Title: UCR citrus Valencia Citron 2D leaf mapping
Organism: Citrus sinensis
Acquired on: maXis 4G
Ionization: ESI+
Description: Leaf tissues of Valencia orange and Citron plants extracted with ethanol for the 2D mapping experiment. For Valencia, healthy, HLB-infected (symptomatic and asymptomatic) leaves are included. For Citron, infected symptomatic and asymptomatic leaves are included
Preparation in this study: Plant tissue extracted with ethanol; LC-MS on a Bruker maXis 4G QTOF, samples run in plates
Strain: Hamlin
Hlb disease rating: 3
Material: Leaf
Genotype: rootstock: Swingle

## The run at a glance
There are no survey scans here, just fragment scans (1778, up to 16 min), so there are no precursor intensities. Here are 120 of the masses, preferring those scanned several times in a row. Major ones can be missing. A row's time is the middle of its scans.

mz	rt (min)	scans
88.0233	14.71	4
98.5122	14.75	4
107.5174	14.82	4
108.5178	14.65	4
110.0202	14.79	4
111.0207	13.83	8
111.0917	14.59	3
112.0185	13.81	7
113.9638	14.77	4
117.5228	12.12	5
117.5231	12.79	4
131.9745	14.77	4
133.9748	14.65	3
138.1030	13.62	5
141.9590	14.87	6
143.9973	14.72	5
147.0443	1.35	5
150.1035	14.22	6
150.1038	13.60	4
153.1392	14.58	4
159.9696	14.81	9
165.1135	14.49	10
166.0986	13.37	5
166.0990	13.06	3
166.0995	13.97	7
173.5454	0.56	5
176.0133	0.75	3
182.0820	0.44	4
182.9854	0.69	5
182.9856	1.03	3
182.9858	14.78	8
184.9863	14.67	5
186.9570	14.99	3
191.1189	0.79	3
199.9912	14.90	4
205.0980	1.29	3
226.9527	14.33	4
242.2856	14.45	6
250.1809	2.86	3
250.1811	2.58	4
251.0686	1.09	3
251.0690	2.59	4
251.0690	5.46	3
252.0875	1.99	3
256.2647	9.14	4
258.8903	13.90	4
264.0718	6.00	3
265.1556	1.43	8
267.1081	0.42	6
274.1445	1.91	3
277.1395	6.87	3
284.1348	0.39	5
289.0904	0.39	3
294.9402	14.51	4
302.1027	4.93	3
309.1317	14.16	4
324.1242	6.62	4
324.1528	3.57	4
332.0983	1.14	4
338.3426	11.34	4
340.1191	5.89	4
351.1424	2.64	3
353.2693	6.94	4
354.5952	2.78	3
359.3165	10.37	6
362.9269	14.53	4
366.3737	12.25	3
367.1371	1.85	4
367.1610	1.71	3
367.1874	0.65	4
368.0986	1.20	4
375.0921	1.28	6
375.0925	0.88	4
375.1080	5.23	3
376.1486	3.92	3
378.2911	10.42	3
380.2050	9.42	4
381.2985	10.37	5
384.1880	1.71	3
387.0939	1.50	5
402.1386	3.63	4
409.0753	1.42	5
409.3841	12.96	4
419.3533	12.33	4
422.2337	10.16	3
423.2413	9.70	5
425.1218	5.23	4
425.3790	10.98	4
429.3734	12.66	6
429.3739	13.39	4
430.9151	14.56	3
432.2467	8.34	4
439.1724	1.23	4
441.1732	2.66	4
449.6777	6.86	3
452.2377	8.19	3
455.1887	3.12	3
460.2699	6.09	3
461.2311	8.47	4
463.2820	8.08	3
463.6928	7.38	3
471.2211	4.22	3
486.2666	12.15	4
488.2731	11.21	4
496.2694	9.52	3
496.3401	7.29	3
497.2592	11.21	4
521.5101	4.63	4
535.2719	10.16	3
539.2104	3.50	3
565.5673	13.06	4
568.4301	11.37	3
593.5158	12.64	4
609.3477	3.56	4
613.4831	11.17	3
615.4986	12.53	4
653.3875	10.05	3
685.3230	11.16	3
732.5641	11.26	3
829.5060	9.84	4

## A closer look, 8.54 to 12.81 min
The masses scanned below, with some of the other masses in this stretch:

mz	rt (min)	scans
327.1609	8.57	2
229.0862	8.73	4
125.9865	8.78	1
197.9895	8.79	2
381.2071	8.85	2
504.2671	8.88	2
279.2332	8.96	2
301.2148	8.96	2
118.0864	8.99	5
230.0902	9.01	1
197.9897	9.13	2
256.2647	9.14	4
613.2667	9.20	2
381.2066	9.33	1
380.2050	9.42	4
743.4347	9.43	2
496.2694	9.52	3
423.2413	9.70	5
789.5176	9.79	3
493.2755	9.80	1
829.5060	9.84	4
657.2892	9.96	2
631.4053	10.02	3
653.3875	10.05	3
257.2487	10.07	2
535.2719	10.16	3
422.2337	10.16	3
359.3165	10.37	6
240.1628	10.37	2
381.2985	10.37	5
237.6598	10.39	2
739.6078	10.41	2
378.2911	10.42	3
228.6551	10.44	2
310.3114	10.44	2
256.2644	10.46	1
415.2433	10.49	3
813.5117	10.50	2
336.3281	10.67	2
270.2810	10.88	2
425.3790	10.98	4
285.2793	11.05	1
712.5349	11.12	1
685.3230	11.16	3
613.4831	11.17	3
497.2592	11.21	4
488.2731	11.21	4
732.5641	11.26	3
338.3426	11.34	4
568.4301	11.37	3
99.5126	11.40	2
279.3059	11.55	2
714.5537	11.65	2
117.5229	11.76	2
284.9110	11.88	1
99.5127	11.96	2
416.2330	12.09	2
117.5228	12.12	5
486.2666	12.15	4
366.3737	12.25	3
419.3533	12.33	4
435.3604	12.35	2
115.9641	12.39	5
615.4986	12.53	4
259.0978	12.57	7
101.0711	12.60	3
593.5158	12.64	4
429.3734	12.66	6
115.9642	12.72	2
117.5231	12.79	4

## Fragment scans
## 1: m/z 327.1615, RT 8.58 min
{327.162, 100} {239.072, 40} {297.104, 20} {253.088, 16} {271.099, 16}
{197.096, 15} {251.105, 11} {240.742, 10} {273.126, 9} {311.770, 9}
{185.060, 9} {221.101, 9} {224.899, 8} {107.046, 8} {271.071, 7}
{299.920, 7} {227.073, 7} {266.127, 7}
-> Neutral losses: C4H8 to 271.099. Best ion formula, uncertain: C20H23O4+. This scan alone may not settle the call.

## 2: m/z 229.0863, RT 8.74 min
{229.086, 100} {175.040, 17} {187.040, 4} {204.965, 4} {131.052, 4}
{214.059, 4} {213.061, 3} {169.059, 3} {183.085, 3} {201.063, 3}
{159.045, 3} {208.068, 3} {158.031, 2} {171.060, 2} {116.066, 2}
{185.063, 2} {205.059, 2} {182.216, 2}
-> Neutral losses: C3H6 to 187.040. Peaks explained: 187.040 C11H7O3+, 175.040 C10H7O3+. Ion formula C14H13O3+; adduct and structure open.

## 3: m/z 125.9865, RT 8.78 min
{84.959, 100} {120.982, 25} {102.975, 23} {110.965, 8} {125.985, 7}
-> Probably not a sample metabolite as such: calcium adduct ion, CaC3H4NO2+.

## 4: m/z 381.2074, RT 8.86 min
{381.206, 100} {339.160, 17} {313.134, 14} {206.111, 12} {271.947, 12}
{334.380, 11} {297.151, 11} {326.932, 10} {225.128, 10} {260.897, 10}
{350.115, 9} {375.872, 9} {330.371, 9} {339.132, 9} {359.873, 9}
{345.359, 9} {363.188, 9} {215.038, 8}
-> Neutral losses: C3H6 to 339.160. Best ion formula, uncertain: C24H29O4+. This scan alone may not settle the call.

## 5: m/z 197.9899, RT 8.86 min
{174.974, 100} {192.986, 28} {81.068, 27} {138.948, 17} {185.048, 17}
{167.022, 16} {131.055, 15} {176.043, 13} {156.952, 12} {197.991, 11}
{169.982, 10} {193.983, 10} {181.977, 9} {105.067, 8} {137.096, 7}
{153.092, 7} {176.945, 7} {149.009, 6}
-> Likely inorganic or metal-containing ion. This scan alone may not settle the call.

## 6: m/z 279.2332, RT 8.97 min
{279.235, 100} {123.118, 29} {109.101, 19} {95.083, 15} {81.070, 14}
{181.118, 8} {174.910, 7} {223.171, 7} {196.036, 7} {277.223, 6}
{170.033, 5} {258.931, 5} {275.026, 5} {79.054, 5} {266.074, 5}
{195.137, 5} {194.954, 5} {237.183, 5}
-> Neutral losses: C4H8 to 223.171. Fragments with one fitting formula: 123.118 C9H15+, 81.070 C6H9+.

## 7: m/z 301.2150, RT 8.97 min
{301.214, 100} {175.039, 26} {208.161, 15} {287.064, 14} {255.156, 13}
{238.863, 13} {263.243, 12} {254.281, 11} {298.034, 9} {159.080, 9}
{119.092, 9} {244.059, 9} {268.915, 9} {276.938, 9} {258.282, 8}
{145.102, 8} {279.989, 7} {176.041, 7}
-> Ion formula C18H30NaO2+; adduct and structure open. Another ion of the same compound would help confirm this.

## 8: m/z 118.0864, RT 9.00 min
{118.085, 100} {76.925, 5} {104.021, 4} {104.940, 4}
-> Best ion formula, uncertain: C5H12NO2+.

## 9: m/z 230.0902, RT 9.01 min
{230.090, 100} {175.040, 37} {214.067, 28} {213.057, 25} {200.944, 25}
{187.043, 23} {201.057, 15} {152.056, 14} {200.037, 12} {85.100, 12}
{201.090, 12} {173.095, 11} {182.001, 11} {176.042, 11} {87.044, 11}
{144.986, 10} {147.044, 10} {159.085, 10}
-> Best ion formula, uncertain: C14H13O3+. What was isolated is the M+1 isotope of that ion.

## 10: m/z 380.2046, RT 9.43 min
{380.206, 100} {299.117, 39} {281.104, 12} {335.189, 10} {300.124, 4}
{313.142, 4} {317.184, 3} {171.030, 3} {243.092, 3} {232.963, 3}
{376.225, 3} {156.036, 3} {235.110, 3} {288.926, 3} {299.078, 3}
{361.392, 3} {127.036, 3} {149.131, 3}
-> Ranked ion formulas (unconfirmed): C20H30NO6+ 0.09.

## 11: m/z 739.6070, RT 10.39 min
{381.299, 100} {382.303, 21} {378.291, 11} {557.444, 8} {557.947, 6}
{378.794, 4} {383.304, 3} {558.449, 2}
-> Ion formula C42H84NaO8+; adduct and structure open.

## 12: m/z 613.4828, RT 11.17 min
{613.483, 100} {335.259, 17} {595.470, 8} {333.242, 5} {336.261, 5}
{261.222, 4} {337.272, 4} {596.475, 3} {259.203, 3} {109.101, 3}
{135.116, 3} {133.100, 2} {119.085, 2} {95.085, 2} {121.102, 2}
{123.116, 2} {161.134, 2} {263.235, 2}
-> Assigned ions: 595.470 C39H63O4+, 335.259 C21H35O3+, 333.242 C21H33O3+, 261.222 C18H29O+. C39H65O5+; most likely C39H64O5 as [M+H]+. No structure assigned. Likely class: Glycerolipids.

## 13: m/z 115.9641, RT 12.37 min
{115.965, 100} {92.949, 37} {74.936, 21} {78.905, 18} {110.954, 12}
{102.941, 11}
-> Likely inorganic or metal-containing ion. This scan alone may not settle the call.

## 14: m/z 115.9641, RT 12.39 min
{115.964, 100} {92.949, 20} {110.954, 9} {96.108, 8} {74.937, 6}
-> Likely inorganic or metal-containing ion. This scan alone may not settle the call.

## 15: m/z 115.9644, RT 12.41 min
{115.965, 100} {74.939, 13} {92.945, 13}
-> Probably not a sample metabolite as such: nickel adduct ion, NiC2H4NO+.

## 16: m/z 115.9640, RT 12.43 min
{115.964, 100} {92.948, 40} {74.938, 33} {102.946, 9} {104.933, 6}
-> Likely inorganic or metal-containing ion.

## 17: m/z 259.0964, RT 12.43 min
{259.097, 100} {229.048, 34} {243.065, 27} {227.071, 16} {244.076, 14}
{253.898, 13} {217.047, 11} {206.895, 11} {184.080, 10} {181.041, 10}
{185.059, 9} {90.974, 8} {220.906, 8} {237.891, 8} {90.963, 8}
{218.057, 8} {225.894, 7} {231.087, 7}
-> Neutral losses: CH4O to 227.071. Peaks explained: 243.065 C14H11O4+, 229.048 C13H9O4+, 227.071 C14H11O3+, 185.059 C12H9O2+. Ion formula C15H15O4+; adduct and structure open.

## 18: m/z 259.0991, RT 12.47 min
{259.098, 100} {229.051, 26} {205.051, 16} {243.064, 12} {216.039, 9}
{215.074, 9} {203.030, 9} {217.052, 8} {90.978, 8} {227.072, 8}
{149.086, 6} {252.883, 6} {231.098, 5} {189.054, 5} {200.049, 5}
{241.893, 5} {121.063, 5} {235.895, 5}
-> Neutral losses: CH4O to 227.072, C3H6 to 217.052. Ion formula C15H15O4+; adduct and structure open. This scan alone may not settle the call.

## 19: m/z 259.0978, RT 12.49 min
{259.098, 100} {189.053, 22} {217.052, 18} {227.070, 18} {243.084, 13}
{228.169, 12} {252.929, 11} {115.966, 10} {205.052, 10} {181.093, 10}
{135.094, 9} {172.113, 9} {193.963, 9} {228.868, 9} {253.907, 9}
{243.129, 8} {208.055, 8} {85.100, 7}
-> Neutral losses: CH4O to 227.070, C3H6 to 217.052. Ion formula C15H15O4+; adduct and structure open. This scan alone may not settle the call.

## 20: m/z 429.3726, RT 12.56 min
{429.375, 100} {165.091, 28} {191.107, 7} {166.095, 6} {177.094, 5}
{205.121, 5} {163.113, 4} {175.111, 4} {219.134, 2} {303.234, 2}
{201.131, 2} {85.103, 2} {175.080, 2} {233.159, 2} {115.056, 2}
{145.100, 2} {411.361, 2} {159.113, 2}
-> Assigned ions: 191.107 C12H15O2+, 165.091 C10H13O2+. Ion formula C29H49O2+; adduct and structure open.

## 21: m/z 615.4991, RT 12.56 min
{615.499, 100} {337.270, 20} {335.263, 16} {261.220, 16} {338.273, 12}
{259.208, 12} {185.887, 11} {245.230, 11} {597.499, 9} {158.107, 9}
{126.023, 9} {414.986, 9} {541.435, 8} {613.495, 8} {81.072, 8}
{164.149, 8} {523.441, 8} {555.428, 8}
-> Best ion formula, uncertain: C39H67O5+.

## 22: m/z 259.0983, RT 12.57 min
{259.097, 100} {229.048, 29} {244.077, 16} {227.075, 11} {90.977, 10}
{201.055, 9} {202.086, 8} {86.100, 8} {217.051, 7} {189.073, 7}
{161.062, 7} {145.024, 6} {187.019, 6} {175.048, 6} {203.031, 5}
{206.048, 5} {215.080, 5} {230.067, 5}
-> Neutral losses: C3H6 to 217.051. Best ion formula, uncertain: C15H15O4+.

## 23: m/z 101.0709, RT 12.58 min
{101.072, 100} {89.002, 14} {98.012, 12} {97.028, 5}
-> Best ion formula, uncertain: C4H9N2O+. This scan alone may not settle the call.

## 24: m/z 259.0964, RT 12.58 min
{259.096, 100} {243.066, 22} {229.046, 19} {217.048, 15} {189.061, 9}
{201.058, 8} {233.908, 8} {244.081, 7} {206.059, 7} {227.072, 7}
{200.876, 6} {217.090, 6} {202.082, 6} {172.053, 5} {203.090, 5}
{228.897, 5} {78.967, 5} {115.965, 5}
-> Neutral losses: C3H6 to 217.048. Best ion formula, uncertain: C15H15O4+.

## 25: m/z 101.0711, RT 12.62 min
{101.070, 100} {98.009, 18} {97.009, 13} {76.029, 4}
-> Best ion formula, uncertain: C4H9N2O+.

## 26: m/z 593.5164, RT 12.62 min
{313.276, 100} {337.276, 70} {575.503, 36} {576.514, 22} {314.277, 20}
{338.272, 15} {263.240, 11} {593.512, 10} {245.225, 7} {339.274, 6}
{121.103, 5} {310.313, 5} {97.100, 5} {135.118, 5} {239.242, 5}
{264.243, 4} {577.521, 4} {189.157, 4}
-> Neutral losses: H2O to 575.503. Best ion formula, uncertain: C37H69O5+.

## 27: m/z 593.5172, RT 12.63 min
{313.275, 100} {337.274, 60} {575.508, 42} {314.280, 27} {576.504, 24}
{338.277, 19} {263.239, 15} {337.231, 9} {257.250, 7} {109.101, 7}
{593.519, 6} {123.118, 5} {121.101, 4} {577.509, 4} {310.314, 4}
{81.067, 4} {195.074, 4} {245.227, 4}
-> Neutral losses: H2O to 575.508. Assigned product ions: 575.508 C37H67O4+, 337.274 C21H37O3+, 313.275 C19H37O3+, 263.239 C18H31O+, 123.118 C9H15+, 109.101 C8H13+. Best ion formula, uncertain: C37H69O5+.

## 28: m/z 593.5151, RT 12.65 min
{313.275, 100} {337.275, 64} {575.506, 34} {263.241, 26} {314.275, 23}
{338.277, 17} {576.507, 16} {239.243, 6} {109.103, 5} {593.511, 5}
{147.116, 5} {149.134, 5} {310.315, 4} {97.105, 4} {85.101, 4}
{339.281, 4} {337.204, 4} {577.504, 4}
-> Neutral losses: H2O to 575.506. Best ion formula, uncertain: C37H69O5+.

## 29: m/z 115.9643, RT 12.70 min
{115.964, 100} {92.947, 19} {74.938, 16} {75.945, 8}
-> Likely inorganic or metal-containing ion. This scan alone may not settle the call.

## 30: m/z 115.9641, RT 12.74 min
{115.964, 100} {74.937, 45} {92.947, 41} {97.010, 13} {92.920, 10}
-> Likely inorganic or metal-containing ion. This scan alone may not settle the call.

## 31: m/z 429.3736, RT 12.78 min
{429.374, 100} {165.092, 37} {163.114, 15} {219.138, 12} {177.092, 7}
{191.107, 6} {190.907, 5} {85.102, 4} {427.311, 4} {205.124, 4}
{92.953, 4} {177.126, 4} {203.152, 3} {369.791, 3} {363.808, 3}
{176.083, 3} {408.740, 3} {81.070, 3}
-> Best ion formula, uncertain: C29H49O2+.

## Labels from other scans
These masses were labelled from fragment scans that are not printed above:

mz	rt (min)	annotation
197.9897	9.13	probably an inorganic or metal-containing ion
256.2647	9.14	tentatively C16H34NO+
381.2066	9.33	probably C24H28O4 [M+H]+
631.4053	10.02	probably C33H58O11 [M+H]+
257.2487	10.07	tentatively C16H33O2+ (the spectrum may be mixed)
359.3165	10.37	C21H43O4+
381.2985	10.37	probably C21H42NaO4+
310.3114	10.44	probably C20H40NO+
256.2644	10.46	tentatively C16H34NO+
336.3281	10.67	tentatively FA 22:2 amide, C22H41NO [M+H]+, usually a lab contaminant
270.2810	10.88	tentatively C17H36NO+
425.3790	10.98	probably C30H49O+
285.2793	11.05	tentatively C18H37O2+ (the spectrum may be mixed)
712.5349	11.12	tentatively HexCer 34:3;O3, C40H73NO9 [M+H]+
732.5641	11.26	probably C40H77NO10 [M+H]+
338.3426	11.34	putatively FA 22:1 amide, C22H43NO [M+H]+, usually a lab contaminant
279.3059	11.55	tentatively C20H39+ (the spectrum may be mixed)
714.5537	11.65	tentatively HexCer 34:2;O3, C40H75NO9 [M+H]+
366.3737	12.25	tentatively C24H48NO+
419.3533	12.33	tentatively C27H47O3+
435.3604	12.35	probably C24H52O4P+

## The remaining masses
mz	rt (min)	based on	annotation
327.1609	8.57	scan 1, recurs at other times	tentatively C20H23O4+ (perhaps background, or a peak's tail)
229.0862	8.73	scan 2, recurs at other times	probably C14H13O3+ (perhaps background, or a peak's tail)
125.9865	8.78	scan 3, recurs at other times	probably a calcium adduct ion (perhaps background, or a peak's tail)
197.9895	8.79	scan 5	probably an inorganic or metal-containing ion
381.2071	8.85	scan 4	tentatively C24H29O4+
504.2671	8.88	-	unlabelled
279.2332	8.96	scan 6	unlabelled
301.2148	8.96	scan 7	probably C18H30NaO2+
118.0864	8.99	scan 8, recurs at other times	tentatively C5H12NO2+ (perhaps background, or a peak's tail)
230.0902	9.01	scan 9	perhaps an isotope peak of C14H13O3+
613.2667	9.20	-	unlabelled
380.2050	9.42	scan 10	unlabelled
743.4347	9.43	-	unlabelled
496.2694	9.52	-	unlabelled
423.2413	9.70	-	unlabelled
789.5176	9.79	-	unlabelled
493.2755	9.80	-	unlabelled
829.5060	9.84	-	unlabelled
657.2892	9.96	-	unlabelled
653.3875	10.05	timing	probably [M+Na]+ of the molecule that gives 631.4053 (C33H58O11)
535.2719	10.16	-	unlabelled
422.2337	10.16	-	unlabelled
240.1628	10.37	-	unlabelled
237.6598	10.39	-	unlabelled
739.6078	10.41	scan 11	C42H84NaO8+
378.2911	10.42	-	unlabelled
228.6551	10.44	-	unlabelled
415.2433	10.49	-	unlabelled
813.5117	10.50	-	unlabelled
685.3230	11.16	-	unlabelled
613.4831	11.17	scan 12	probably C39H64O5 [M+H]+
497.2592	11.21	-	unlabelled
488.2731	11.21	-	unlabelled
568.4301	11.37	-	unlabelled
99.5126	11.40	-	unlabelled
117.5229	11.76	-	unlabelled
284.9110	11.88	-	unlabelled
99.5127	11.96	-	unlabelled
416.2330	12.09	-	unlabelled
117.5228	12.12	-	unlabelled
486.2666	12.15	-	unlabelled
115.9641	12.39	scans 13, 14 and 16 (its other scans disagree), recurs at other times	probably an inorganic or metal-containing ion (perhaps background, or a peak's tail)
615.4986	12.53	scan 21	tentatively C39H67O5+
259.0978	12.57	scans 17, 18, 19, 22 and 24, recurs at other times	probably C15H15O4+ (perhaps background, or a peak's tail)
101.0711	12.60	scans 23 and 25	tentatively C4H9N2O+
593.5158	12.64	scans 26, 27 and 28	tentatively C37H69O5+
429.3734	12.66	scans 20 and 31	C29H49O2+
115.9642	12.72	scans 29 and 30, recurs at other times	probably an inorganic or metal-containing ion (perhaps background, or a peak's tail)
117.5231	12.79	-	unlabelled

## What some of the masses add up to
- At 10.02 min, 2 masses probably come from one molecule, C33H58O11: 631.4053 [M+H]+ and 653.3875 [M+Na]+.